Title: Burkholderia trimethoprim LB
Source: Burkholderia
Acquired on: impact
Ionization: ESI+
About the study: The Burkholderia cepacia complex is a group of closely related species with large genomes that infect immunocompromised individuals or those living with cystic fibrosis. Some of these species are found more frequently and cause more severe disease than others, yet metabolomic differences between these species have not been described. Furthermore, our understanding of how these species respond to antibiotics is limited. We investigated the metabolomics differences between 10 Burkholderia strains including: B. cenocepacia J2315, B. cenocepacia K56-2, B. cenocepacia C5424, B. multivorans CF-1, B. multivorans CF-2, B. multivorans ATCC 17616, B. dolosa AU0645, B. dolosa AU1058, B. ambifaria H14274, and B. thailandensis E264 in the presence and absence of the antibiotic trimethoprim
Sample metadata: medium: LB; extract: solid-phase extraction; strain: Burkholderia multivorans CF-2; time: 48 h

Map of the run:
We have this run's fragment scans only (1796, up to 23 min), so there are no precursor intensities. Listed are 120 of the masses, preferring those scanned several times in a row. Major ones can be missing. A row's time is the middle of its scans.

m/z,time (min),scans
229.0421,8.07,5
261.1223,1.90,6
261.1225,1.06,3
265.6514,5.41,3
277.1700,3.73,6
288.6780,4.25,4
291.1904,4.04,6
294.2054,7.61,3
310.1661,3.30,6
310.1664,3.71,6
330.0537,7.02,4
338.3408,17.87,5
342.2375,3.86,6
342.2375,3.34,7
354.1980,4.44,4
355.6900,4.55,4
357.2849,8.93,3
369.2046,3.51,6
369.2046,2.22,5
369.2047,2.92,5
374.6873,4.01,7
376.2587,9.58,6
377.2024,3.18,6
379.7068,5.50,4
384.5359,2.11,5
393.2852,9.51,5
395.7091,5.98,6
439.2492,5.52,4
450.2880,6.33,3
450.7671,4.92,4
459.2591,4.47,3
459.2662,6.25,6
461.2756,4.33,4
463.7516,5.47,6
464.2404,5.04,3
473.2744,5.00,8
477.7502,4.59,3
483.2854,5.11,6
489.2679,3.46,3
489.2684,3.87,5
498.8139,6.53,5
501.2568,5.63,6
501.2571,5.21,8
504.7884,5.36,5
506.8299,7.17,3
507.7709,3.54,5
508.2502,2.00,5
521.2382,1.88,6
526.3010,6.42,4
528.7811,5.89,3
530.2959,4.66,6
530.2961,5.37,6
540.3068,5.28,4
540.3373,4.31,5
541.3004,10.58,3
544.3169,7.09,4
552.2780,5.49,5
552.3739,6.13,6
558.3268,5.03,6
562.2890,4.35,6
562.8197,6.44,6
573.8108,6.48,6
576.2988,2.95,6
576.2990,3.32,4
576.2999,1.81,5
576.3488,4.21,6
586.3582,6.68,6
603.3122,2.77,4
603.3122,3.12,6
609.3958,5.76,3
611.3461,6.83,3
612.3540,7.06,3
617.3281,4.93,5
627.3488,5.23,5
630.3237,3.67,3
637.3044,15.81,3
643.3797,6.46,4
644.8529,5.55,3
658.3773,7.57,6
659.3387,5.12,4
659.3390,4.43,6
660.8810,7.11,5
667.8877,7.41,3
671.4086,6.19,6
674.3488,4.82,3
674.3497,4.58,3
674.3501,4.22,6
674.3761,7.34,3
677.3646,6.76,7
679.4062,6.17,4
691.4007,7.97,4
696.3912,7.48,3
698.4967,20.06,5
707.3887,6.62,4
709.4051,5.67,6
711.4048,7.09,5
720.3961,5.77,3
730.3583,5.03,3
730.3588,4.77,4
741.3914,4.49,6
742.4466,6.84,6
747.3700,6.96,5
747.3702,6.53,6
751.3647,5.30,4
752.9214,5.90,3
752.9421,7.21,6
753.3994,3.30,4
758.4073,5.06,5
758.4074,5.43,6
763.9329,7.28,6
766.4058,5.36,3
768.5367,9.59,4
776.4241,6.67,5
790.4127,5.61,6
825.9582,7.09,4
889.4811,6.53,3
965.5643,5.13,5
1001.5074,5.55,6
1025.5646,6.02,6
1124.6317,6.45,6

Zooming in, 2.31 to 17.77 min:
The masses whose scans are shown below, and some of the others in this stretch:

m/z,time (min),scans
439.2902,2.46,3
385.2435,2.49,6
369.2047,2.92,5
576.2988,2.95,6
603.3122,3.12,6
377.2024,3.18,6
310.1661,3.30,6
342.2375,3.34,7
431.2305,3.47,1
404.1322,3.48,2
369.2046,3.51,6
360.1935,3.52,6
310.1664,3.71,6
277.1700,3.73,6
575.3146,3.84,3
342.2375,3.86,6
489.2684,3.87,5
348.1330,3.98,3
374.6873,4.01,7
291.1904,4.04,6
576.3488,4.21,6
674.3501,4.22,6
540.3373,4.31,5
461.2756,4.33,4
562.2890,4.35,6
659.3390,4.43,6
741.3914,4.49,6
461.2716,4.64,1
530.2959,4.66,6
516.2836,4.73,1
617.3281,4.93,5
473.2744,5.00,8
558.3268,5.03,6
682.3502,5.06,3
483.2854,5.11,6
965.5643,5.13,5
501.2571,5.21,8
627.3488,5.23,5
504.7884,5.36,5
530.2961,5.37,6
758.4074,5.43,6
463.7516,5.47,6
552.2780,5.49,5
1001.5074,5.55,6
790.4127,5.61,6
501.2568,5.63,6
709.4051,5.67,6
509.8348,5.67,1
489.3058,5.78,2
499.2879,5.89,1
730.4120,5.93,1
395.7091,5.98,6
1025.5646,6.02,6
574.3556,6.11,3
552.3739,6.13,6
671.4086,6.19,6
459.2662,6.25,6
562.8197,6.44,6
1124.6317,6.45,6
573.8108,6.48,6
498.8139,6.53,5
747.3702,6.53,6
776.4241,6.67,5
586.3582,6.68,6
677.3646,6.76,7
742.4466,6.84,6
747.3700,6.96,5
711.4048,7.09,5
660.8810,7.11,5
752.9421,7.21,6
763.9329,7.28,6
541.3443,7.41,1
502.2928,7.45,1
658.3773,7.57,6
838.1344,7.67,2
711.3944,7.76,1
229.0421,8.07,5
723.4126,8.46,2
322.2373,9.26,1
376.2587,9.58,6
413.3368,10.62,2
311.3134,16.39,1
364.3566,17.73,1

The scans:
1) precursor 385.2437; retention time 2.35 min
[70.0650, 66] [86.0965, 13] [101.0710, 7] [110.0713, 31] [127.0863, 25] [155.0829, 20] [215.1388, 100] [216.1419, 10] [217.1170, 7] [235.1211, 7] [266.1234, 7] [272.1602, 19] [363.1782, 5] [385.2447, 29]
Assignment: Ion C18H33N4O5+, likely [M+H]+ of C18H32N4O5; structure open. Class: Polypeptides.
Structure candidates for C18H32N4O5 [M+H]+, most likely first: CC(C)CC(N)C(=O)NCC(=O)N1CCCC1C(=O)NC(C(=O)O)C(C)C (in silico) (11%) | CCC(C)C(N)C(=O)NCC(=O)N1CCCC1C(=O)NC(C(=O)O)C(C)C (in silico) (9%) | not listed (80%)
Annotated peaks: 70.0650: C4H8N+ | 86.0965: C5H12N+ | 101.0710: C4H9N2O+ | 110.0713: C5H8N3+ | 127.0863: C6H11N2O+ | 215.1388: C10H19N2O3+ loss of C8H14N2O2 | 217.1170: C9H17N2O4+ loss of C9H16N2O | 272.1602: C12H22N3O4+ loss of C6H11NO | 385.2447: C18H33N4O5+ (precursor)

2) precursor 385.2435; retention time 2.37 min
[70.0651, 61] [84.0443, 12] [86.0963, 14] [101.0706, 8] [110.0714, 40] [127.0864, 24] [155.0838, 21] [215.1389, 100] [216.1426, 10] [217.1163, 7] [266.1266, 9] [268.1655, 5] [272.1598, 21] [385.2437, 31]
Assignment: Ion C18H33N4O5+, likely [M+H]+ of C18H32N4O5; structure open. Class: Polypeptides.
Annotated peaks: 70.0651: C4H8N+ | 84.0443: C4H6NO+ | 86.0963: C5H12N+ | 101.0706: C4H9N2O+ | 110.0714: C5H8N3+ | 127.0864: C6H11N2O+ | 215.1389: C10H19N2O3+ loss of C8H14N2O2 | 268.1655: C13H22N3O3+ loss of C5H11NO2 | 272.1598: C12H22N3O4+ loss of C6H11NO | 385.2437: C18H33N4O5+ (precursor)

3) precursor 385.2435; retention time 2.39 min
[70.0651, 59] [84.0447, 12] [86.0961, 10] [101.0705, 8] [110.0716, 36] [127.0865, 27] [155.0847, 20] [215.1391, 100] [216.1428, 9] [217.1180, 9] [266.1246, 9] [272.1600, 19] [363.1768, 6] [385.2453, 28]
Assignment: Ion C18H33N4O5+, likely [M+H]+ of C18H32N4O5; structure open. Class: Polypeptides.
Annotated peaks: 70.0651: C4H8N+ | 84.0447: C4H6NO+ | 86.0961: C5H12N+ | 101.0705: C4H9N2O+ | 110.0716: C5H8N3+ | 127.0865: C6H11N2O+ | 155.0847: C12H11+ | 215.1391: C10H19N2O3+ loss of C8H14N2O2 | 217.1180: C9H17N2O4+ loss of C9H16N2O | 272.1600: C12H22N3O4+ loss of C6H11NO | 385.2453: C18H33N4O5+ (precursor)

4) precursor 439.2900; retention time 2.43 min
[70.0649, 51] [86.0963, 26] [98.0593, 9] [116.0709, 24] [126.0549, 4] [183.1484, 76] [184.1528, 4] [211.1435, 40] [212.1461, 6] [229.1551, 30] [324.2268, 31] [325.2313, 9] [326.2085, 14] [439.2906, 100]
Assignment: Ion C22H39N4O5+, likely [M+H]+ of C22H38N4O5; structure open. Class: Polypeptides.
Structure candidates for C22H38N4O5 [M+H]+, most likely first: CC(C)CC(N)C(=O)N1CCCC1C(=O)NC(CC(C)C)C(=O)N1CCCC1C(=O)O (in silico) (7%) | CCC(C)C(N)C(=O)N1CCCC1C(=O)NC(CC(C)C)C(=O)N1CCCC1C(=O)O (in silico) (4%) | CCC(C)C(NC(=O)C1CCCN1C(=O)C(N)CC(C)C)C(=O)N1CCCC1C(=O)O (in silico) (3%) | not listed (86%)
Annotated peaks: 70.0649: C4H8N+ | 86.0963: C5H12N+ | 98.0593: C5H8NO+ | 116.0709: C5H10NO2+ | 126.0549: C6H8NO2+ | 324.2268: C17H30N3O3+ loss of C5H9NO2 | 439.2906: C22H39N4O5+ (precursor)

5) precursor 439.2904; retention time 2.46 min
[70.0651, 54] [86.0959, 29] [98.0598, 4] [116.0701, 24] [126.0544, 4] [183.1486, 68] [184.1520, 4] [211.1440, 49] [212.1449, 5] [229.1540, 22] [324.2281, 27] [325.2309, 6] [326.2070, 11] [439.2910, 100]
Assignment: Ion C22H39N4O5+, likely [M+H]+ of C22H38N4O5; structure open. Class: Polypeptides.
Structure candidates for C22H38N4O5 [M+H]+, most likely first: CC(C)CC(N)C(=O)N1CCCC1C(=O)NC(CC(C)C)C(=O)N1CCCC1C(=O)O (in silico) (7%) | CCC(C)C(N)C(=O)N1CCCC1C(=O)NC(CC(C)C)C(=O)N1CCCC1C(=O)O (in silico) (4%) | CCC(C)C(NC(=O)C1CCCN1C(=O)C(N)CC(C)C)C(=O)N1CCCC1C(=O)O (in silico) (3%) | not listed (86%)
Annotated peaks: 70.0651: C4H8N+ | 86.0959: C5H12N+ | 98.0598: C5H8NO+ | 116.0701: C5H10NO2+ | 126.0544: C6H8NO2+ | 324.2281: C17H30N3O3+ loss of C5H9NO2 | 326.2070: C16H28N3O4+ loss of C6H11NO | 439.2910: C22H39N4O5+ (precursor)

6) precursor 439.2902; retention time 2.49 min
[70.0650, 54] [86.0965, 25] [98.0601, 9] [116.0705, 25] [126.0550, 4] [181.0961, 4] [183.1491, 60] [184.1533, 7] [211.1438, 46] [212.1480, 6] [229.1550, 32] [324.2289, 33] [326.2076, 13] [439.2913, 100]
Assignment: Ion C22H39N4O5+, likely [M+H]+ of C22H38N4O5; structure open. Class: Polypeptides.
Structure candidates for C22H38N4O5 [M+H]+, most likely first: CC(C)CC(N)C(=O)N1CCCC1C(=O)NC(CC(C)C)C(=O)N1CCCC1C(=O)O (in silico) (7%) | CCC(C)C(N)C(=O)N1CCCC1C(=O)NC(CC(C)C)C(=O)N1CCCC1C(=O)O (in silico) (4%) | CCC(C)C(NC(=O)C1CCCN1C(=O)C(N)CC(C)C)C(=O)N1CCCC1C(=O)O (in silico) (3%) | not listed (86%)
Annotated peaks: 70.0650: C4H8N+ | 86.0965: C5H12N+ | 98.0601: C5H8NO+ | 116.0705: C5H10NO2+ | 126.0550: C6H8NO2+ | 181.0961: C9H13N2O2+ | 439.2913: C22H39N4O5+ (precursor)

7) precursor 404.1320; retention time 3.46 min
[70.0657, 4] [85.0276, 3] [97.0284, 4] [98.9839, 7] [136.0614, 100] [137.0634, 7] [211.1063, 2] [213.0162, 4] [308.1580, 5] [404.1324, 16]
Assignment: Ion C14H23N5O7P+, likely [M+H]+ of C14H22N5O7P; structure open. Class: Purine nucleotides.
Structure candidates for C14H22N5O7P [M+H]+, most likely first: B-Factor, CCCCOP(=O)(O)OC1C(CO)OC(n2cnc3c(N)ncnc32)C1O (27%) | CCCCOC1C(OP(=O)(O)O)C(CO)OC1n1cnc2c(N)ncnc21 (in silico) (4%) | CCCCOP(=O)(O)OC1C(O)C(CO)OC1n1cnc2c(N)ncnc21 (in silico) (3%) | not listed (66%)
Annotated peaks: 97.0284: C5H5O2+ | 98.9839: H4O4P+ | 136.0614: C5H6N5+ | 404.1324: C14H23N5O7P+ (precursor)

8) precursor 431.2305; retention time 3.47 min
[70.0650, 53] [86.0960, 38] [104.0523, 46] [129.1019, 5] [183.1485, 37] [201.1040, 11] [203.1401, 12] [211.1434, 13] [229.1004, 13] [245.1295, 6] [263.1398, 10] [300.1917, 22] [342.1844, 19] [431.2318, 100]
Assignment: Ion C19H35N4O5S+, likely [M+H]+ of C19H34N4O5S; structure open. Class: Polypeptides.
Structure candidates for C19H34N4O5S [M+H]+, most likely first: CSCCC(N)C(=O)N1CCCC1C(=O)NC(CC(C)C)C(=O)NC(C)C(=O)O (in silico) (6%) | CCC(C)C(NC(=O)C1CCCN1C(=O)C(N)CCSC)C(=O)NC(C)C(=O)O (in silico) (4%) | not listed (90%)
Annotated peaks: 70.0650: C4H8N+ | 86.0960: C5H12N+ | 104.0523: C4H10NS+ | 129.1019: C6H13N2O+ | 300.1917: C14H26N3O4+ loss of C5H9NOS | 342.1844: C16H28N3O3S+ loss of C3H7NO2 | 431.2318: C19H35N4O5S+ (precursor)

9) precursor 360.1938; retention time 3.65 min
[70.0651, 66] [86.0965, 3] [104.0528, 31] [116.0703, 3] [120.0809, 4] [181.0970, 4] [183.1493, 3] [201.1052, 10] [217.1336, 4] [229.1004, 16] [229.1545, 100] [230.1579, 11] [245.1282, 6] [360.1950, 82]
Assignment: Ion C16H30N3O4S+, likely [M+H]+ of C16H29N3O4S; structure open.
Structure candidates for C16H29N3O4S [M+H]+, most likely first: Met-Pro-Ile, CCC(C)C(NC(=O)C1CCCN1C(=O)C(N)CCSC)C(=O)O (19%) | Met-Pro-Leu, CSCCC(N)C(=O)N1CCCC1C(=O)NC(CC(C)C)C(=O)O (8%) | Met-Ile-Pro, CCC(C)C(NC(=O)C(N)CCSC)C(=O)N1CCCC1C(=O)O (7%) | Met-Leu-Pro, CSCCC(N)C(=O)NC(CC(C)C)C(=O)N1CCCC1C(=O)O (3%) | not listed (63%)
Annotated peaks: 70.0651: C4H8N+ | 104.0528: C4H10NS+ | 181.0970: C9H13N2O2+ loss of C7H17NO2S | 201.1052: C9H17N2OS+ loss of C7H13NO3 | 217.1336: C13H17N2O+ | 229.1004: C10H17N2O2S+ loss of C6H13NO2 | 245.1282: C14H17N2O2+ | 360.1950: C16H30N3O4S+ (precursor)

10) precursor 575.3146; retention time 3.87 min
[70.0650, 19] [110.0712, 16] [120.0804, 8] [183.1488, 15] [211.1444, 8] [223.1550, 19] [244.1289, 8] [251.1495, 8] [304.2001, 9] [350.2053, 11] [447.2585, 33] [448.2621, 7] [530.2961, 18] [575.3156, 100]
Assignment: Ion C26H44N6NaO7+, likely [M+Na]+ of C26H44N6O7; structure open.
Structure candidates for C26H44N6O7 [M+Na]+, most likely first: CC(C)CC(N)C(=O)N1CCCC1C(=O)NC(C(=O)N1CCCC1C(=O)NC(CCC(N)=O)C(=O)O)C(C)C (18%) | not listed (82%)
Annotated peaks: 70.0650: C4H8N+ | 110.0712: C5H8N3+ | 223.1550: C11H19N4O+ | 244.1289: C10H18N3O4+ | 251.1495: C12H19N4O2+ | 575.3156: C26H44N6NaO7+ (precursor)

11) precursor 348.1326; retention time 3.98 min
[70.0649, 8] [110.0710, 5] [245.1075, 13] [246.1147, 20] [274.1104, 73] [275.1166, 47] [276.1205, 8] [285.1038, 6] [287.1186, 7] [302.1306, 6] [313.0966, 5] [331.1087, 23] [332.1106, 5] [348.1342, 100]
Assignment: Ion C20H18N3O3+, likely [M+H]+ of C20H17N3O3; structure open. Class: Carboxylic acids and derivatives.
Annotated peaks: 70.0649: C4H8N+ | 110.0710: C5H8N3+ | 245.1075: C17H13N2+ loss of C3H5NO3 | 246.1147: C17H14N2+• | 274.1104: C18H14N2O+• | 275.1166: C18H15N2O+ loss of C2H3NO2 | 313.0966: C20H13N2O2+ loss of H2O + NH3 | 348.1342: C20H18N3O3+ (precursor)

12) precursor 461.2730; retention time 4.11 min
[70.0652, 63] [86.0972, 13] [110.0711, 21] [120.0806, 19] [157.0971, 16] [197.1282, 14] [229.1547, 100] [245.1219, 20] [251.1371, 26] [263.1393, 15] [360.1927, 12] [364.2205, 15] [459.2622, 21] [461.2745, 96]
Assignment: Ion C22H38N4NaO5+, likely [M+Na]+ of C22H38N4O5; structure open. Another ion of the same compound would help confirm this.
Annotated peaks: 70.0652: C4H8N+ | 110.0711: C5H8N3+ | 157.0971: C7H13N2O2+ | 197.1282: C10H17N2O2+ | 245.1219: C7H18N4NaO4+ | 251.1371: C13H19N2O3+ | 263.1393: C14H19N2O3+ loss of C8H19N2NaO2 | 461.2745: C22H38N4NaO5+ (precursor)

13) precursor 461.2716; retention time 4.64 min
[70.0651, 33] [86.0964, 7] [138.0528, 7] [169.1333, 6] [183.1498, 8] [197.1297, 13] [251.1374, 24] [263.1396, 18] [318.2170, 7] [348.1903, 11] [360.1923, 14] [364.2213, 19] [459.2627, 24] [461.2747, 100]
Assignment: Ion C22H38N4NaO5+, likely [M+Na]+ of C22H38N4O5; structure open. Class: Polypeptides.
Annotated peaks: 70.0651: C4H8N+ | 86.0964: C5H12N+ | 138.0528: C5H9NNaO2+ | 169.1333: C9H17N2O+ | 251.1374: C13H19N2O3+ | 348.1903: C18H26N3O4+ | 360.1923: C19H26N3O4+ | 461.2747: C22H38N4NaO5+ (precursor)

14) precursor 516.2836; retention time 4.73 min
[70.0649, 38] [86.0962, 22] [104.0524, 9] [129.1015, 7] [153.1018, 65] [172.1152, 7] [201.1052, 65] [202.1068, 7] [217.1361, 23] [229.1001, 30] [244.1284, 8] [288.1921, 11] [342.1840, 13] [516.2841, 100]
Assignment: Ion C23H42N5O6S+, likely [M+H]+ of C23H41N5O6S; structure open. Class: Polypeptides.
Structure candidates for C23H41N5O6S [M+H]+, most likely first: CSCCC(NC(=O)C1CCCN1)C(=O)NC(CC(C)C)C(=O)NCC(=O)NC(C(=O)O)C(C)C (in silico) (13%) | CCC(C)C(NC(=O)C(CCSC)NC(=O)C1CCCN1)C(=O)NCC(=O)NC(C(=O)O)C(C)C (in silico) (3%) | not listed (84%)
Annotated peaks: 70.0649: C4H8N+ | 86.0962: C5H12N+ | 104.0524: C4H10NS+ | 129.1015: C6H13N2O+ | 153.1018: C8H13N2O+ | 172.1152: C9H18NS+ | 201.1052: C9H17N2OS+ | 217.1361: C10H21N2OS+ | 244.1284: C10H18N3O4+ | 342.1840: C16H28N3O3S+ loss of C7H14N2O3 | 516.2841: C23H42N5O6S+ (precursor)

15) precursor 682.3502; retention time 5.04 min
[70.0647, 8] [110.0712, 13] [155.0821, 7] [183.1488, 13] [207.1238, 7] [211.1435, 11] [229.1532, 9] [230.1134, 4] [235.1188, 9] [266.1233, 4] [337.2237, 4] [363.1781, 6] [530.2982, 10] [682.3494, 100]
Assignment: C38H45FN7O4+ fits the precursor's mass; [M+H]+ of C38H44FN7O4. Structure not assigned.
Annotated peaks: 70.0647: C4H8N+ | 155.0821: C4H12FN2O3+ | 266.1233: C11H16N5O3+ | 363.1781: C16H23N6O4+ | 682.3494: C38H45FN7O4+ (precursor)

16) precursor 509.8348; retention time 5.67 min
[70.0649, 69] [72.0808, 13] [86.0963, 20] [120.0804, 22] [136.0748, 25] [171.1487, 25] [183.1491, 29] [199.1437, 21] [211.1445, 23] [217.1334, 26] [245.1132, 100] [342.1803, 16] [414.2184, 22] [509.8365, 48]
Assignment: Small ions: 171.1487 C9H19N2O+, 86.0963 C5H12N+, 72.0808 C4H10N+, 70.0649 C4H8N+.

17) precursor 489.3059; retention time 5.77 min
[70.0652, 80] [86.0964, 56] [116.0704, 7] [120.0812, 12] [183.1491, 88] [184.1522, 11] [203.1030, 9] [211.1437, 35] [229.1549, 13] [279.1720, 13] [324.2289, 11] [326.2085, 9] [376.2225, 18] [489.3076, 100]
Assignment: Ion C26H41N4O5+, likely [M+H]+ of C26H40N4O5; structure open. Class: Polypeptides.
Structure candidates for C26H40N4O5 [M+H]+, most likely first: CCC(C)C(NC(=O)C(NC(=O)C1CCCN1C(=O)C(N)Cc1ccccc1)C(C)CC)C(=O)O (in silico) (8%) | CCC(C)C(NC(=O)C1CCCN1C(=O)C(N)Cc1ccccc1)C(=O)NC(CC(C)C)C(=O)O (in silico) (4%) | CCC(C)C(NC(=O)C(CC(C)C)NC(=O)C1CCCN1C(=O)C(N)Cc1ccccc1)C(=O)O (in silico) (3%) | not listed (85%)
Annotated peaks: 70.0652: C4H8N+ | 86.0964: C5H12N+ | 116.0704: C5H10NO2+ | 203.1030: C8H15N2O4+ | 279.1720: C18H21N3+• | 376.2225: C20H30N3O4+ loss of C6H11NO | 489.3076: C26H41N4O5+ (precursor)

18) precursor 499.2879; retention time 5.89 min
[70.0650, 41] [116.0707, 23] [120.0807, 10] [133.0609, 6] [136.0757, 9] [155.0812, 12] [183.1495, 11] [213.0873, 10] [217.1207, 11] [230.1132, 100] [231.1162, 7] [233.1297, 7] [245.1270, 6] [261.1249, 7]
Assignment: Small ions: 155.0812 C7H11N2O2+, 136.0757 C8H10NO+, 116.0707 C5H10NO2+, 70.0650 C4H8N+.

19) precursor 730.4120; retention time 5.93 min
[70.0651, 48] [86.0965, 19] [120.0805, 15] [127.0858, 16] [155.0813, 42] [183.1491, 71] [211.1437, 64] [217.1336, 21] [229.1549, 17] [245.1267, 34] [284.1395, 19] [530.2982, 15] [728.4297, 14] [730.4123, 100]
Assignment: Ion C36H56N7O9+, likely [M+H]+ of C36H55N7O9; structure open. Class: Polypeptides.
Annotated peaks: 70.0651: C4H8N+ | 86.0965: C5H12N+ | 127.0858: C6H11N2O+ | 155.0813: C7H11N2O2+ | 217.1336: C13H17N2O+ | 284.1395: C16H18N3O2+ | 730.4123: C36H56N7O9+ (precursor)

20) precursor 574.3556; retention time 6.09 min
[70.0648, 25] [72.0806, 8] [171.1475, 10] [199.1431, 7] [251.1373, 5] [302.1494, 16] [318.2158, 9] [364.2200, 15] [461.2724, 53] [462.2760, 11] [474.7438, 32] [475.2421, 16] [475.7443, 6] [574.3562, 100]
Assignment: Ion C28H49N5NaO6+, likely [M+Na]+ of C28H49N5O6; structure open. A better scan would help confirm this.
Structure candidates for C28H49N5O6 [M+Na]+, most likely first: CCC(C)C(N)C(=O)N1CCCC1C(=O)NC(C(=O)N1CCCC1C(=O)NC(C(=O)O)C(C)CC)C(C)CC (in silico) (7%) | CC(C)CC(N)C(=O)N1CCCC1C(=O)NC(CC(C)C)C(=O)N1CCCC1C(=O)NC(CC(C)C)C(=O)O (4%) | not listed (89%)
Annotated peaks: 70.0648: C4H8N+ | 72.0806: C4H10N+ | 199.1431: C10H19N2O2+ | 364.2200: C17H31N3NaO4+ | 461.2724: C22H38N4NaO5+ loss of C6H11NO | 574.3562: C28H49N5NaO6+ (precursor)

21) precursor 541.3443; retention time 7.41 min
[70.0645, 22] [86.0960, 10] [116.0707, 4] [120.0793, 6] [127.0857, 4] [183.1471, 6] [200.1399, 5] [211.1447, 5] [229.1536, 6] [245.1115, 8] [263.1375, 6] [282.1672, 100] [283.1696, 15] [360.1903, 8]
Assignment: Candidate ion formulas, none certain: C26H50N2NaO8+, score 0.09. Small ions: 86.0960 C5H12N+, 70.0645 C4H8N+.

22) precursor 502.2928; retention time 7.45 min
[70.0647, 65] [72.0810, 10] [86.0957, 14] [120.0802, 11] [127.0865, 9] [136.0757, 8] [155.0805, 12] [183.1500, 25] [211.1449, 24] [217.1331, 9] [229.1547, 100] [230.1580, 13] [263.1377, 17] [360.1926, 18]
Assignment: Small ions: 136.0757 C8H10NO+, 127.0865 C6H11N2O+, 86.0957 C5H12N+, 72.0810 C4H10N+, 70.0647 C4H8N+.

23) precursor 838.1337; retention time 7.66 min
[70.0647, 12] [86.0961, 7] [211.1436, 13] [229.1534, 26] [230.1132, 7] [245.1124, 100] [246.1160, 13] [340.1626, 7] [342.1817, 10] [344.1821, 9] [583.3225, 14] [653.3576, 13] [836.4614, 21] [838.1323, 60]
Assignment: Small ions: 86.0961 C5H12N+, 70.0647 C4H8N+.

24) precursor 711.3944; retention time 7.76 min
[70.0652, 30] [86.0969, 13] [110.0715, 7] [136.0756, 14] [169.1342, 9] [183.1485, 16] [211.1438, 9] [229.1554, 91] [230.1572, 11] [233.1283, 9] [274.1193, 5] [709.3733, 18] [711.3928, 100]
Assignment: Small ions: 136.0756 C8H10NO+, 86.0969 C5H12N+, 70.0652 C4H8N+.

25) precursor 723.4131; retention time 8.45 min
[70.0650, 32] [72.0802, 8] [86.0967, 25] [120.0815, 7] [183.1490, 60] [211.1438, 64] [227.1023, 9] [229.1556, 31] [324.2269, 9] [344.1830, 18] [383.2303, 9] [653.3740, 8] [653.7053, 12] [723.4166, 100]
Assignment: Small ions: 86.0967 C5H12N+, 72.0802 C4H10N+, 70.0650 C4H8N+.

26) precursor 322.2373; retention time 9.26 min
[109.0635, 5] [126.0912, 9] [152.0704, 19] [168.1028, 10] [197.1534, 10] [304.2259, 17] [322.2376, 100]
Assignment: Ion C19H32NO3+, likely [M+H]+ of C19H31NO3; structure open.
Annotated peaks: 126.0912: C7H12NO+ loss of C12H20O2 | 152.0704: C8H10NO2+ loss of C11H22O | 197.1534: C12H21O2+ loss of C7H11NO | 304.2259: C19H30NO2+ loss of H2O | 322.2376: C19H32NO3+ (precursor)

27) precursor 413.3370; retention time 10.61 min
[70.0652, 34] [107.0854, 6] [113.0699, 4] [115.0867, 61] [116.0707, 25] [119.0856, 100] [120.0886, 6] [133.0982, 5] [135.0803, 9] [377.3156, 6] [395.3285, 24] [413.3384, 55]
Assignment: Ion C23H45N2O4+, likely [M+H]+ of C23H44N2O4; structure open.
Annotated peaks: 70.0652: C4H8N+ | 107.0854: C8H11+ | 115.0867: C5H11N2O+ | 116.0707: C5H10NO2+ | 119.0856: C9H11+ | 135.0803: C9H11O+ | 377.3156: C23H41N2O2+ loss of 2 H2O | 413.3384: C23H45N2O4+ (precursor)

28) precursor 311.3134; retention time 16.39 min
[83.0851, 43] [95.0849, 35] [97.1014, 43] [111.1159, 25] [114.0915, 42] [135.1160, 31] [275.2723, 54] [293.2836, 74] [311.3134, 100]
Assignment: Tentatively the lipid FA 20:1 amide (C20H39NO, [M+H]+). The selected precursor is its M+1 isotope peak.

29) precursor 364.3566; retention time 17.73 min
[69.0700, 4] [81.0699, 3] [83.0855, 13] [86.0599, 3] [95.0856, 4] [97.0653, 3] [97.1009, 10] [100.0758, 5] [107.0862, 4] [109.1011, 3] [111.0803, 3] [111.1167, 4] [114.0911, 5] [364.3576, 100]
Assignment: Ion C24H46NO+, likely [M+H]+ of C24H45NO; structure open.
Annotated peaks: 69.0700: C5H9+ | 81.0699: C6H9+ | 83.0855: C6H11+ | 86.0599: C4H8NO+ | 95.0856: C7H11+ | 97.0653: C6H9O+ | 97.1009: C7H13+ | 100.0758: C5H10NO+ | 107.0862: C8H11+ | 109.1011: C8H13+ | 111.0803: C7H11O+ | 111.1167: C8H15+ | 114.0911: C6H12NO+ | 364.3576: C24H46NO+ (precursor)

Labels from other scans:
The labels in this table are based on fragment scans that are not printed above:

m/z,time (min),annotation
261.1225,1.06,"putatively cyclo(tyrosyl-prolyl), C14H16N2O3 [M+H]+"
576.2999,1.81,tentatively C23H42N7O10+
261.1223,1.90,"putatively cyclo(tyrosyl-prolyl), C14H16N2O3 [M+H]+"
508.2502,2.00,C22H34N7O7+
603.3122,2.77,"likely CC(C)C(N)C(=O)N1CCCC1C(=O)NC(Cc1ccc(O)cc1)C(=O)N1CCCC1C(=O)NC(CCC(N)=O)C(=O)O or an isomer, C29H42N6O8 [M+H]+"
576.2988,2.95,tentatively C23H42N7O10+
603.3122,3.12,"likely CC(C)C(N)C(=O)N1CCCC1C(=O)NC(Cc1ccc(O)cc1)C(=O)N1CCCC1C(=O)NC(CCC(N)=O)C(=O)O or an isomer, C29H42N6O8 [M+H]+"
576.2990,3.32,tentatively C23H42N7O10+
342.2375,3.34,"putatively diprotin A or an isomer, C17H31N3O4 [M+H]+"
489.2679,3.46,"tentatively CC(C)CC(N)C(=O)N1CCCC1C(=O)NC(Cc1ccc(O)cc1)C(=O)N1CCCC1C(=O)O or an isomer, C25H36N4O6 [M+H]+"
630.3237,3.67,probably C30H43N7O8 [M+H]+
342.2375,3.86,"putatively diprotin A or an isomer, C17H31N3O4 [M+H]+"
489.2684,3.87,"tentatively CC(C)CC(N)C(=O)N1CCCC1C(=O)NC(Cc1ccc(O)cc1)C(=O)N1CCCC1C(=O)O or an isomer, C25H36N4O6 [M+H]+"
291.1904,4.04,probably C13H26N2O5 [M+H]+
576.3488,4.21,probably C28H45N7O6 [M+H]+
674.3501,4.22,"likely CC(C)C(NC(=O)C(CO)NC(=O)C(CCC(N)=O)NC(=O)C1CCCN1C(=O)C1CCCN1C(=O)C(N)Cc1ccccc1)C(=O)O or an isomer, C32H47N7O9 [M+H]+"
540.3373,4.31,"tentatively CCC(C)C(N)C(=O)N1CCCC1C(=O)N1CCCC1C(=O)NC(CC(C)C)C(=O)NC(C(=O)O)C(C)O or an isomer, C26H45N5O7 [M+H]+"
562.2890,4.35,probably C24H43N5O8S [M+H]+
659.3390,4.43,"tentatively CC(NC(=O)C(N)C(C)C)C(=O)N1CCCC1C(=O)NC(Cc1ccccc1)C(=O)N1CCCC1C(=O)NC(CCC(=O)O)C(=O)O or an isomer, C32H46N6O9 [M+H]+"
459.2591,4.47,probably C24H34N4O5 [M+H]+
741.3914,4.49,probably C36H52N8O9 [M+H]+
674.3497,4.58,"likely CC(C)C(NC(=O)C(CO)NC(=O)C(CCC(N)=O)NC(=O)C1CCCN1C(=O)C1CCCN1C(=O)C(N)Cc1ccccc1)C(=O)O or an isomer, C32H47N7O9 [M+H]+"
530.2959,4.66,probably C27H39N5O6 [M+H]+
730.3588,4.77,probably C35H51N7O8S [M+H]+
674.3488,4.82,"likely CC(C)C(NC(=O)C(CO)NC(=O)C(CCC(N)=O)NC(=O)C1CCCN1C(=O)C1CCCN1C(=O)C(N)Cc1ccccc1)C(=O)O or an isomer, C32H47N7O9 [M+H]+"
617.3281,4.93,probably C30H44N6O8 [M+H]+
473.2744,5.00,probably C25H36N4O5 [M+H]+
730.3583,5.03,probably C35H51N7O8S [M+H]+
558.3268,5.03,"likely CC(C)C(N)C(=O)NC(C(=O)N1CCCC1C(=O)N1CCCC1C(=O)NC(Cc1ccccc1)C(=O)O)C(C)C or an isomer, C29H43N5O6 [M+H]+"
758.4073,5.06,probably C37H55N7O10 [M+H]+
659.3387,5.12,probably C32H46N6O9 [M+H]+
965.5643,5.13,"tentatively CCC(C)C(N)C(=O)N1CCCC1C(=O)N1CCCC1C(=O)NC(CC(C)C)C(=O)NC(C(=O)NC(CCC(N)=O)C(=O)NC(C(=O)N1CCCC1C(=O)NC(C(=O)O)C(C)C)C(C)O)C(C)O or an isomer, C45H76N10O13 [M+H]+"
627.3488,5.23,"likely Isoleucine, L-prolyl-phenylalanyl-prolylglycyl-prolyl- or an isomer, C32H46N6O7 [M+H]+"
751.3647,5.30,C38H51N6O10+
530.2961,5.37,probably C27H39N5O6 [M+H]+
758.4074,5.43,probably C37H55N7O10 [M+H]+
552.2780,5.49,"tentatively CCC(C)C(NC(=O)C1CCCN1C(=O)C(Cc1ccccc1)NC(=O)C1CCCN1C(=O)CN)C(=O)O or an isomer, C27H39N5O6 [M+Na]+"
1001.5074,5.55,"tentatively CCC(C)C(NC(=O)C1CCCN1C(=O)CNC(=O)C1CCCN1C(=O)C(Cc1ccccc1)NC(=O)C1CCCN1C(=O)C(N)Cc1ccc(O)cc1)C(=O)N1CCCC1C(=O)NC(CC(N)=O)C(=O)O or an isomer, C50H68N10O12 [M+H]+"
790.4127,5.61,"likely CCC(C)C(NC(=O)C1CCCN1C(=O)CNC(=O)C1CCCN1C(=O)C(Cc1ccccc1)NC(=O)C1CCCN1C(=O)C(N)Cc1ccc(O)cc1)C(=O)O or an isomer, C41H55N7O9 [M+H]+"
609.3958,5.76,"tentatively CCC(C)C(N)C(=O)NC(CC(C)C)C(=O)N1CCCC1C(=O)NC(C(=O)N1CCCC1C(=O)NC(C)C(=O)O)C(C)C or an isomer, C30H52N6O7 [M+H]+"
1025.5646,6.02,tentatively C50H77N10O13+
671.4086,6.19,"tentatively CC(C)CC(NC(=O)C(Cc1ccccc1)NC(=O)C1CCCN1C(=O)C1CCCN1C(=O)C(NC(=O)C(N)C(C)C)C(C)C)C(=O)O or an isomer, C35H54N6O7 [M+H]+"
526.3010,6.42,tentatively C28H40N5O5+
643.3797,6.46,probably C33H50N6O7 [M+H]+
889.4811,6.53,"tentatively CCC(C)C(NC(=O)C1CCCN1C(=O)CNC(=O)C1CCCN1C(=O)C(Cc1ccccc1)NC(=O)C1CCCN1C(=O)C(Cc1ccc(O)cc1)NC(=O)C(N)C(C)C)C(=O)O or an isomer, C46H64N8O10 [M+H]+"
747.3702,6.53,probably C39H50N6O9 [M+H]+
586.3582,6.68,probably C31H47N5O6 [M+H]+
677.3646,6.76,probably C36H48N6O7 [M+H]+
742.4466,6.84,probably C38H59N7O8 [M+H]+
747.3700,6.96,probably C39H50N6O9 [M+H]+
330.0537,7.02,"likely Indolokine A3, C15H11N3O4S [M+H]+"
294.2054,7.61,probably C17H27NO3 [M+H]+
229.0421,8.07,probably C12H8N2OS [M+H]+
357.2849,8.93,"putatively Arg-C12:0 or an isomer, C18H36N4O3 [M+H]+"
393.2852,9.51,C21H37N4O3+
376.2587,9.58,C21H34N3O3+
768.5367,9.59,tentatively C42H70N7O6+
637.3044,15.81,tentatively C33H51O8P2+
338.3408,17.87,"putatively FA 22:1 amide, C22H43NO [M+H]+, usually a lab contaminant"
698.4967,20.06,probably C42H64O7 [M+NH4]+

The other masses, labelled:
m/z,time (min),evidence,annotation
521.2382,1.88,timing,probably [2M+H]+ of the molecule that gives 261.1223 (putatively cyclo(tyrosyl-prolyl))
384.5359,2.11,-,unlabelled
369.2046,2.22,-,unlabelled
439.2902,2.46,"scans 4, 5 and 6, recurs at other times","probably C22H38N4O5 [M+H]+ (perhaps background, or a peak's tail)"
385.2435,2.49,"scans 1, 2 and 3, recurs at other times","probably C18H32N4O5 [M+H]+ (perhaps background, or a peak's tail)"
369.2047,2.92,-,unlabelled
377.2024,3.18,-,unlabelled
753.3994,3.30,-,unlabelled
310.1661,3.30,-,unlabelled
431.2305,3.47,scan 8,probably C19H34N4O5S [M+H]+
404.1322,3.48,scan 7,probably C14H22N5O7P [M+H]+
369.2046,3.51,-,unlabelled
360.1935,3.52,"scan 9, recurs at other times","probably C16H29N3O4S [M+H]+ (perhaps background, or a peak's tail)"
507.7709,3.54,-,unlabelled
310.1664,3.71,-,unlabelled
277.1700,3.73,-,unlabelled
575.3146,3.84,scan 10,probably C26H44N6O7 [M+Na]+
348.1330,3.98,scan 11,probably C20H17N3O3 [M+H]+
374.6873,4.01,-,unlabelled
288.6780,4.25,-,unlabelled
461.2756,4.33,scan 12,probably C22H38N4O5 [M+Na]+
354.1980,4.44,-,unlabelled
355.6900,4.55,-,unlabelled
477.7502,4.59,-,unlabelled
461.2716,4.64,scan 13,probably C22H38N4O5 [M+Na]+
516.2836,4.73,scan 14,probably C23H41N5O6S [M+H]+
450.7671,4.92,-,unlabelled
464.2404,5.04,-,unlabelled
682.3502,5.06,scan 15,probably C38H44FN7O4 [M+H]+
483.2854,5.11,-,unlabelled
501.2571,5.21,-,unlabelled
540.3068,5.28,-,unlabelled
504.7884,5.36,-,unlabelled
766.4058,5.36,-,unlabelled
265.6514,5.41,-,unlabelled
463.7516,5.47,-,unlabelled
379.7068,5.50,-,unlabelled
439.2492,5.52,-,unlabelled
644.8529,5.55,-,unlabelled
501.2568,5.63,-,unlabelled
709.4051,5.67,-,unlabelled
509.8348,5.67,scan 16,unlabelled
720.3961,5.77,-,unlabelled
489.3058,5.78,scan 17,probably C26H40N4O5 [M+H]+
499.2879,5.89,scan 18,unlabelled
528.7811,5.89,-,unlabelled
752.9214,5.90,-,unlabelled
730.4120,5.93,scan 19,probably C36H55N7O9 [M+H]+
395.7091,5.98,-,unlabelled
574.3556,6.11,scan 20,probably C28H49N5O6 [M+Na]+
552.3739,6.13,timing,probably [M+H]+ of the molecule that gives 574.3556 (C28H49N5O6)
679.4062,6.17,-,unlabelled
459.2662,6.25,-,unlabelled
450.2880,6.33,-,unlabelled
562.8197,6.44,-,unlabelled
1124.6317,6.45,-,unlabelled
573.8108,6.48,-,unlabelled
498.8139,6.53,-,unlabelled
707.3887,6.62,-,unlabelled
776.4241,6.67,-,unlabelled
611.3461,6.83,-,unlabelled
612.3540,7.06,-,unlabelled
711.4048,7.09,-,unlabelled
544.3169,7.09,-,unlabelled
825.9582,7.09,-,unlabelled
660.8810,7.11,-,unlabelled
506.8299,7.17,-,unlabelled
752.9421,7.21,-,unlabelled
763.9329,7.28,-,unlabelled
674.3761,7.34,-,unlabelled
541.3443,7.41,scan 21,unlabelled
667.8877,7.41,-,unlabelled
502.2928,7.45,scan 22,unlabelled
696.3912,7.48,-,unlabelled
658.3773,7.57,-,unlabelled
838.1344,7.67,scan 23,unlabelled
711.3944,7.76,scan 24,unlabelled
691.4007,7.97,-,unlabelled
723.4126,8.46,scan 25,unlabelled
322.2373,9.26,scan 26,probably C19H31NO3 [M+H]+
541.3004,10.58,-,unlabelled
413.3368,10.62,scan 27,probably C23H44N2O4 [M+H]+
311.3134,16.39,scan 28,perhaps an isotope peak of C20H40NO+
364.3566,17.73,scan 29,probably C24H45NO [M+H]+

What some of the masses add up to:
- At 1.90 min, 2 masses probably come from one molecule, putatively cyclo(tyrosyl-prolyl) (C14H16N2O3): 261.1223 [M+H]+ and 521.2382 [2M+H]+.
- At 6.11 min, 2 masses probably come from one molecule, C28H49N5O6: 574.3556 [M+Na]+ and 552.3739 [M+H]+.